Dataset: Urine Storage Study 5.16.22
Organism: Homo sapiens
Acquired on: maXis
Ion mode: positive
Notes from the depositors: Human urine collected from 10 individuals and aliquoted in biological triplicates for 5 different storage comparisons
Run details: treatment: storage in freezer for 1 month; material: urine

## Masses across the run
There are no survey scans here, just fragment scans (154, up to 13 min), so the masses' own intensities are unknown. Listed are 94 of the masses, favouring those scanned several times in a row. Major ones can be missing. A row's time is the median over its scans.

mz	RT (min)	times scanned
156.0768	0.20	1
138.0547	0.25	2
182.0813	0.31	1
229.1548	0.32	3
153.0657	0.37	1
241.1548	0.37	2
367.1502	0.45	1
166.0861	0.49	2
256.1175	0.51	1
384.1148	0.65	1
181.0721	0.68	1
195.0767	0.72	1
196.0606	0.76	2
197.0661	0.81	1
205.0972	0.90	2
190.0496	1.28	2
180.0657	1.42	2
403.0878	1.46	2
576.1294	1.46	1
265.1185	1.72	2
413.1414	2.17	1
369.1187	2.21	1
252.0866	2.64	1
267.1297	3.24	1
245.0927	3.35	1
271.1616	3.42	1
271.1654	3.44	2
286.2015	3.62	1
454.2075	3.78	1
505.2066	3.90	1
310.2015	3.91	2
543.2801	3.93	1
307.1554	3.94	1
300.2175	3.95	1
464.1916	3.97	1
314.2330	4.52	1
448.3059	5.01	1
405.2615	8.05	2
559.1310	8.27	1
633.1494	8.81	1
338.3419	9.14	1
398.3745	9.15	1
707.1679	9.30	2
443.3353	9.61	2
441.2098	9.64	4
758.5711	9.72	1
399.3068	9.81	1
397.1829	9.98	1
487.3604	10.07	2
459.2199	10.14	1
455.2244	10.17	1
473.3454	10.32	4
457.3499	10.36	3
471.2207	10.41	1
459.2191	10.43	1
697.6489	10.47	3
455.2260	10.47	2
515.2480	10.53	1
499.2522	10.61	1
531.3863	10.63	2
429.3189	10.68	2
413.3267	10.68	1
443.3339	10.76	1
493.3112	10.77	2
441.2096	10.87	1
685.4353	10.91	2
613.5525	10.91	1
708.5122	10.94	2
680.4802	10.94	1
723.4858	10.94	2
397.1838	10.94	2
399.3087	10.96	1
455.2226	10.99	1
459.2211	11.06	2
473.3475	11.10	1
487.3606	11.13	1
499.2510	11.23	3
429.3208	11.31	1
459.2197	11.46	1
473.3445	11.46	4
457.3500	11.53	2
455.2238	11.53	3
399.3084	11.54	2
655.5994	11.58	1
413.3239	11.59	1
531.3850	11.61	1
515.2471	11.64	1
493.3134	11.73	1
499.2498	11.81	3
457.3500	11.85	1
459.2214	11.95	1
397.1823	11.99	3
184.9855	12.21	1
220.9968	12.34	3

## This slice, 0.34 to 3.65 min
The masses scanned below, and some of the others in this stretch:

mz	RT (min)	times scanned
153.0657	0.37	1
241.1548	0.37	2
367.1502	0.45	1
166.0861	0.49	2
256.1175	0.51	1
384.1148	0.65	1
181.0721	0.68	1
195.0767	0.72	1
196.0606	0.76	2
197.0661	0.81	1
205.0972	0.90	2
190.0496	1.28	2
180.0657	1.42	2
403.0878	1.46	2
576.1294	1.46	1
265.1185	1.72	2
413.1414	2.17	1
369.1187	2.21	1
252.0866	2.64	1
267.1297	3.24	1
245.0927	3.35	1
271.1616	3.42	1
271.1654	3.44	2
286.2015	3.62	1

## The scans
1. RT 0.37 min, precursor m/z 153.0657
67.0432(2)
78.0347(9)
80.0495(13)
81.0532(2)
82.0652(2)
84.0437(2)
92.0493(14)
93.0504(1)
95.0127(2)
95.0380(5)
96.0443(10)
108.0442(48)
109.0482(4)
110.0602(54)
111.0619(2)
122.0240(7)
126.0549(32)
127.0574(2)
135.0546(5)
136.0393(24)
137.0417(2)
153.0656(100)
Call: Formula C7H8N2O2, ion [M+H]+. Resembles N1-Methyl-2-pyridone-5-carboxamide (Cn1cc(C(=N)O)ccc1=O) but not peak for peak; possibly an isomer.
Peaks:
  78.0347 = C5H4N+ (C2H5NO2 lost)
  80.0495 = C5H6N+ (C2H3NO2 lost)
  82.0652 = C5H8N+ (C2HNO2 lost)
  84.0437 = C4H6NO+ (C3H3NO lost)
  92.0493 = C6H6N+ (CH3NO2 lost)
  108.0442 = C6H6NO+ (CH3NO lost)
  110.0602 = C6H8NO+ (HNCO lost)
  122.0240 = C6H4NO2+ (CH5N lost)
  135.0546 = C7H7N2O+ (H2O lost)
  136.0393 = C7H6NO2+ (NH3 lost)
  153.0656 = C7H9N2O2+ precursor

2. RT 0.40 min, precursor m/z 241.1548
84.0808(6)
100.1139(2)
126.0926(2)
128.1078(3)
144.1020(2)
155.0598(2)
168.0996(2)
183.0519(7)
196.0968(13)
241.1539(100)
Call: Composition C12H21N2O3+; not identified further. Estimated probability 0.95.
Peaks:
  84.0808 = C5H10N+
  128.1078 = C7H14NO+
  144.1020 = C7H14NO2+ (C5H7NO lost)
  196.0968 = C10H14NO3+ (C2H7N lost)
  241.1539 = C12H21N2O3+ precursor

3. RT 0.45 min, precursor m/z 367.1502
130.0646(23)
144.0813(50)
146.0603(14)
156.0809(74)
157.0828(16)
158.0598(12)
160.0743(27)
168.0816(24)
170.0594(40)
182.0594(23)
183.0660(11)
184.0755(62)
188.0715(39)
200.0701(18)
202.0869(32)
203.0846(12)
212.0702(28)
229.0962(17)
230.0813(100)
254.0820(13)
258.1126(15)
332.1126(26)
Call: Tentative: 1-beta-D-Glucopyranosyl-L-tryptophan (C17H22N2O7, [M+H]+), NC(Cc1cn(C2OC(CO)C(O)C(O)C2O)c2ccccc12)C(=O)O, or a close isomer.
Peaks:
  130.0646 = C9H8N+
  144.0813 = C10H10N+
  146.0603 = C9H8NO+
  156.0809 = C11H10N+
  160.0743 = C10H10NO+
  168.0816 = C12H10N+
  170.0594 = C11H8NO+
  182.0594 = C12H8NO+
  184.0755 = C12H10NO+
  188.0715 = C11H10NO2+
  200.0701 = C12H10NO2+
  202.0869 = C12H12NO2+
  229.0962 = C13H13N2O2+
  230.0813 = C13H12NO3+
  258.1126 = C15H16NO3+
  332.1126 = C17H18NO6+ (H2O + NH3 lost)

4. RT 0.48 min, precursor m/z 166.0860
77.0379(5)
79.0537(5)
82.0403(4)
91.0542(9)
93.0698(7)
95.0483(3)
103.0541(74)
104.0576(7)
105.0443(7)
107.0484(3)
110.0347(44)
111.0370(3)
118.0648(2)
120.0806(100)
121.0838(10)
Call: Tentative: Phenylalanine (C9H11NO2, [M+H]+), NC(Cc1ccccc1)C(=O)O, or a close isomer.
Peaks:
  79.0537 = C6H7+ (C3H5NO2 lost)
  91.0542 = C7H7+ (C2H5NO2 lost)
  93.0698 = C7H9+ (C2H3NO2 lost)
  95.0483 = C6H7O+ (C3H5NO lost)
  103.0541 = C8H7+ (CH5NO2 lost)
  107.0484 = C7H7O+ (C2H5NO lost)
  118.0648 = C8H8N+ (CH4O2 lost)
  120.0806 = C8H10N+ (CH2O2 lost)

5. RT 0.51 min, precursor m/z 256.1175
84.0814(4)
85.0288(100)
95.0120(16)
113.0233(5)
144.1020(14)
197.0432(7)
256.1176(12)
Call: [M+H]+ of C12H17NO5; best candidate, uncertain: 2-furoylcarnitine, C[N+](C)(C)CC(CC(=O)[O-])OC(=O)c1ccco1. Estimated probability 0.64.
Ranked candidates for C12H17NO5 [M+H]+:
  2-furoylcarnitine, C[N+](C)(C)CC(CC(=O)[O-])OC(=O)c1ccco1, p=0.64
  something else, p=0.36
Peaks:
  84.0814 = C5H10N+
  85.0288 = C4H5O2+
  95.0120 = C5H3O2+
  113.0233 = C5H5O3+
  144.1020 = C7H14NO2+
  197.0432 = C9H9O5+ (C3H9N lost)
  256.1176 = C12H18NO5+ precursor

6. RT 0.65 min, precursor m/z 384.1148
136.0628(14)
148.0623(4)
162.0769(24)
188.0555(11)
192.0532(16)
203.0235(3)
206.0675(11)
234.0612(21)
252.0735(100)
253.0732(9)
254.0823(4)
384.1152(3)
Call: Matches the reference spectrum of S-N6-succinyladenosine. Formula C14H17N5O8, ion [M+H]+, structure O=C(O)CC(Nc1ncnc2c1ncn2C1OC(CO)C(O)C1O)C(=O)O.
Peaks:
  148.0623 = C6H6N5+
  206.0675 = C8H8N5O2+
  252.0735 = C9H10N5O4+ (*n1cnc2c(NC(CC(=O)O)C(=O)O)ncnc21)
  253.0732 = C13H9N4O2+
  384.1152 = C14H18N5O8+ precursor

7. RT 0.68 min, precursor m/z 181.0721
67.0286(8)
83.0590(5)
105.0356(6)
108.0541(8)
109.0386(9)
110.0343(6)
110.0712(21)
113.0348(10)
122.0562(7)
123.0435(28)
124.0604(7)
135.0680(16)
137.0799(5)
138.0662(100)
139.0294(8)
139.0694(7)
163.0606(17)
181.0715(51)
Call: [M+H]+ of Theobromine (C7H8N4O2); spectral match. Cn1cnc2c1c(=O)[nH]c(=O)n2C.
Peaks:
  67.0286 = C3H3N2+
  83.0590 = C4H7N2+ (C3H2N2O2 lost)
  108.0541 = C5H6N3+ (C2H3NO2 lost)
  109.0386 = C5H5N2O+ (C2H4N2O lost)
  110.0712 = C5H8N3+ (C2HNO2 lost)
  113.0348 = C4H5N2O2+ (C3H4N2 lost)
  138.0662 = C6H8N3O+ (HNCO lost)
  163.0606 = C7H7N4O+ (H2O lost)
  181.0715 = C7H9N4O2+ precursor

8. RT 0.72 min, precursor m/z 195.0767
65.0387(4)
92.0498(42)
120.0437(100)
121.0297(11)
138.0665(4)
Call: Likely 4-Aminohippuric acid, Nc1ccc(C(=O)NCC(=O)O)cc1 (C9H10N2O3, [M+H]+). Estimated probability 0.82. Class: Benzene and substituted derivatives.
Ranked candidates for C9H10N2O3 [M+H]+:
  4-Aminohippuric acid, Nc1ccc(C(=O)NCC(=O)O)cc1, p=0.82
  something else, p=0.18
Peaks:
  65.0387 = C5H5+
  92.0498 = C6H6N+ (*c1ccc(N)cc1)
  120.0437 = C7H6NO+ (*C(=O)c1ccc(N)cc1)

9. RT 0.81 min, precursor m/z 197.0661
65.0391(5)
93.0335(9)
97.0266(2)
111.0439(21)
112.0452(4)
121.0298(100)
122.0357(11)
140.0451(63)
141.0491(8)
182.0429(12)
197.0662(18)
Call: [M+H]+ of C7H8N4O3; best candidate, uncertain: 1,7-dimethyluric acid, Cn1c(=O)[nH]c2[nH]c(=O)n(C)c2c1=O.

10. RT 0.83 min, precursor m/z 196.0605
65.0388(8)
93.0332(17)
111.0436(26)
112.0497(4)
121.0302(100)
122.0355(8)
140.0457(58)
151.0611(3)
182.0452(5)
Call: Composition C9H10NO4+; not identified further. Estimated probability 1.00.
Peaks:
  65.0388 = C5H5+
  93.0332 = C6H5O+
  111.0436 = C6H7O2+ (C3H3NO2 lost)
  182.0452 = C8H8NO4+ (CH2 lost)

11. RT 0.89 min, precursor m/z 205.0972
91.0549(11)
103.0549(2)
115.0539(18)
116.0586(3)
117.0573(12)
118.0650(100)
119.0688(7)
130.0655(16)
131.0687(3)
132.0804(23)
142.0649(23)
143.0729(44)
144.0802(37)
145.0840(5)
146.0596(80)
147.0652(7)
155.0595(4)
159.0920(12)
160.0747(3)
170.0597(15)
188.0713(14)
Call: Putatively Tryptophan (C11H12N2O2, [M+H]+): NC(Cc1c[nH]c2ccccc12)C(=O)O.
Peaks:
  91.0549 = C7H7+
  115.0539 = C9H7+ (C2H6N2O2 lost)
  118.0650 = C8H8N+ (*c1c[nH]c2ccccc12)
  130.0655 = C9H8N+ indolylmethyl (quinolinium)
  132.0804 = C9H10N+ (*Cc1c[nH]c2ccccc12)
  142.0649 = C10H8N+ (CH5NO2 lost)
  144.0802 = C10H10N+ (CH3NO2 lost)
  146.0596 = C9H8NO+ (C2H5NO lost)
  159.0920 = C10H11N2+ tryptophan immonium
  170.0597 = C11H8NO+ (H2O + NH3 lost)
  188.0713 = C11H10NO2+ (NH3 lost)

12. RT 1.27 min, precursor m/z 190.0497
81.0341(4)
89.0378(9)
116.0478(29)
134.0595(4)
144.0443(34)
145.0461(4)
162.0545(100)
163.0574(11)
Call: Putatively Kynurenic acid (C10H7NO3, [M+H]+): O=C(O)c1cc(=O)c2ccccc2[nH]1 Alternative with the same formula: 1-oxo-1,2-dihydroisoquinoline-3-carboxylic acid (O=C(O)c1cc2ccccc2c(=O)[nH]1).
Peaks:
  89.0378 = C7H5+
  116.0478 = C8H6N+ (C2H2O3 lost)
  134.0595 = C8H8NO+ (C2O2 lost)
  144.0443 = C9H6NO+ (CH2O2 lost)
  162.0545 = C9H8NO2+ (CO lost)

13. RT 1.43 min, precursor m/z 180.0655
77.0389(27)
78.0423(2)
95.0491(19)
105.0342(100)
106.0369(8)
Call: Composition C9H10NO3+; not identified further. Estimated probability 1.00. Class: Benzene and substituted derivatives.
Peaks:
  77.0389 = C6H5+
  95.0491 = C6H7O+ (C3H3NO2 lost)
  105.0342 = C7H5O+ (C2H5NO2 lost)

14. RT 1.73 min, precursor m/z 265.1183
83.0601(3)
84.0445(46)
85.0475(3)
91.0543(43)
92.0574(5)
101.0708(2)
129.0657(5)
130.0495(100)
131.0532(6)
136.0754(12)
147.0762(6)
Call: Level 2: Phenylacetylglutamine | C13H16N2O4 | [M+H]+ | NC(=O)CCC(NC(=O)Cc1ccccc1)C(=O)O.
Peaks:
  83.0601 = C4H7N2+
  84.0445 = C4H6NO+
  91.0543 = C7H7+ benzyl/tropylium
  101.0708 = C4H9N2O+
  129.0657 = C5H9N2O2+
  130.0495 = C5H8NO3+ (*C(CCC(N)=O)C(=O)O)
  136.0754 = C8H10NO+ (*NC(=O)Cc1ccccc1)
  147.0762 = C5H11N2O3+ (*NC(CCC(N)=O)C(=O)O)

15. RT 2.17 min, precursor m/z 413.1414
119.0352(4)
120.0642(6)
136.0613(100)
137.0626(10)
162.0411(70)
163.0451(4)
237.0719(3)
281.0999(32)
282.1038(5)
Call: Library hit: N6-Threonylcarbamoyladenosine; C15H20N6O8; [M+H]+; CC(O)C(NC(=O)Nc1ncnc2c1ncn2C1OC(CO)C(O)C1O)C(=O)O.
Peaks:
  119.0352 = C5H3N4+
  162.0411 = C6H4N5O+
  281.0999 = C10H13N6O4+ (*n1cnc2c(NC(=O)NC(C(=O)O)C(C)O)ncnc21)

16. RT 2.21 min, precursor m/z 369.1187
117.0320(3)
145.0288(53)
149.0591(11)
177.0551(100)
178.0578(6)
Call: Tentative formulas, best first: C18H17N4O5+ 0.29. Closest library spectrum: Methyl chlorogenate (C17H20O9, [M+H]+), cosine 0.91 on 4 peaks; too weak to name it.

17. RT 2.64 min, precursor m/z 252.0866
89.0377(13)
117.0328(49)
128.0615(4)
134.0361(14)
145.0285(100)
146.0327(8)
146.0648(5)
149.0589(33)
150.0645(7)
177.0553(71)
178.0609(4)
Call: Composition C12H14NO5+; not identified further. Estimated probability 0.99.
Peaks:
  89.0377 = C7H5+
  117.0328 = C8H5O+
  145.0285 = C9H5O2+
  149.0589 = C9H9O2+
  177.0553 = C10H9O3+ (C2H5NO2 lost)

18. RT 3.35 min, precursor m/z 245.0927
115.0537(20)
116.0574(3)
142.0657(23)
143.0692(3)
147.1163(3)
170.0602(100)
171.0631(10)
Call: Likely formula C13H12N2O3 ([M+H]+, ion C13H13N2O3+). Estimated probability 1.00. Class: Carboxylic acids and derivatives.
Peaks:
  115.0537 = C9H7+
  142.0657 = C10H8N+
  170.0602 = C11H8NO+ (C2H5NO2 lost)

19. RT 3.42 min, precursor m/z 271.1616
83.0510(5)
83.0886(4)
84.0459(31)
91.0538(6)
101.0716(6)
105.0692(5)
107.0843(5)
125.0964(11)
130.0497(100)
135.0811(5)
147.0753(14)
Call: Fragments with one fitting formula: 147.0753 C5H11N2O3+, 101.0716 C4H9N2O+. No confident formula. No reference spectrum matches.

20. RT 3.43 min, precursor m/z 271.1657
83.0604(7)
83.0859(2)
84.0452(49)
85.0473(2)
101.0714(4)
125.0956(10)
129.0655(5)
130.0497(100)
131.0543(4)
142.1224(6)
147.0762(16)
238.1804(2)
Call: Likely formula C13H22N2O4 ([M+H]+, ion C13H23N2O4+). Estimated probability 0.94.
Peaks:
  83.0604 = C4H7N2+
  84.0452 = C4H6NO+
  101.0714 = C4H9N2O+
  125.0956 = C8H13O+
  129.0655 = C5H9N2O2+
  130.0497 = C5H8NO3+
  142.1224 = C8H16NO+
  147.0762 = C5H11N2O3+

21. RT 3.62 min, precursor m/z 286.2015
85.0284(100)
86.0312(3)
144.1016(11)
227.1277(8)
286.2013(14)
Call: CAR 8:1, C15H27NO4, [M+H]+; acylcarnitine by its class-specific fragments.
Peaks:
  85.0284 = C4H5O2+
  144.1016 = C7H14NO2+
  227.1277 = C12H19O4+ (C3H9N lost)
  286.2013 = C15H28NO4+ precursor

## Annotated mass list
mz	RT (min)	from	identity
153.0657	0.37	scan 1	tentatively N1-Methyl-2-pyridone-5-carboxamide or an isomer, C7H8N2O2 [M+H]+
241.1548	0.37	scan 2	C12H21N2O3+
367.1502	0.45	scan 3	tentatively 1-beta-D-Glucopyranosyl-L-tryptophan or an isomer, C17H22N2O7 [M+H]+
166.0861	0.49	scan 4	tentatively Phenylalanine or an isomer, C9H11NO2 [M+H]+
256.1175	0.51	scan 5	tentatively 2-furoylcarnitine, C12H17NO5 [M+H]+
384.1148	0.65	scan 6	putatively S-N6-succinyladenosine, C14H17N5O8 [M+H]+
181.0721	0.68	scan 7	putatively Theobromine, C7H8N4O2 [M+H]+
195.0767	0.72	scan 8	likely 4-Aminohippuric acid, C9H10N2O3 [M+H]+
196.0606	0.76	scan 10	C9H10NO4+
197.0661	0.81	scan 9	tentatively 1,7-dimethyluric acid, C7H8N4O3 [M+H]+
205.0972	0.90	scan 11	putatively Tryptophan, C11H12N2O2 [M+H]+
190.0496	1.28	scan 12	putatively Kynurenic acid or an isomer, C10H7NO3 [M+H]+
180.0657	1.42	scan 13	C9H10NO3+
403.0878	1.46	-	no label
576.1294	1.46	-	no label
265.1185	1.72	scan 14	putatively Phenylacetylglutamine, C13H16N2O4 [M+H]+
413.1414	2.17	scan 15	putatively N6-Threonylcarbamoyladenosine, C15H20N6O8 [M+H]+
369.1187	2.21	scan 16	no label
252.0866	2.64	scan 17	C12H14NO5+
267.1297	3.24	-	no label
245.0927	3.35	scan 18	probably C13H12N2O3 [M+H]+
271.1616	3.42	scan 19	no label
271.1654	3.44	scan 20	probably C13H22N2O4 [M+H]+
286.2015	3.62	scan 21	CAR 8:1, C15H27NO4 [M+H]+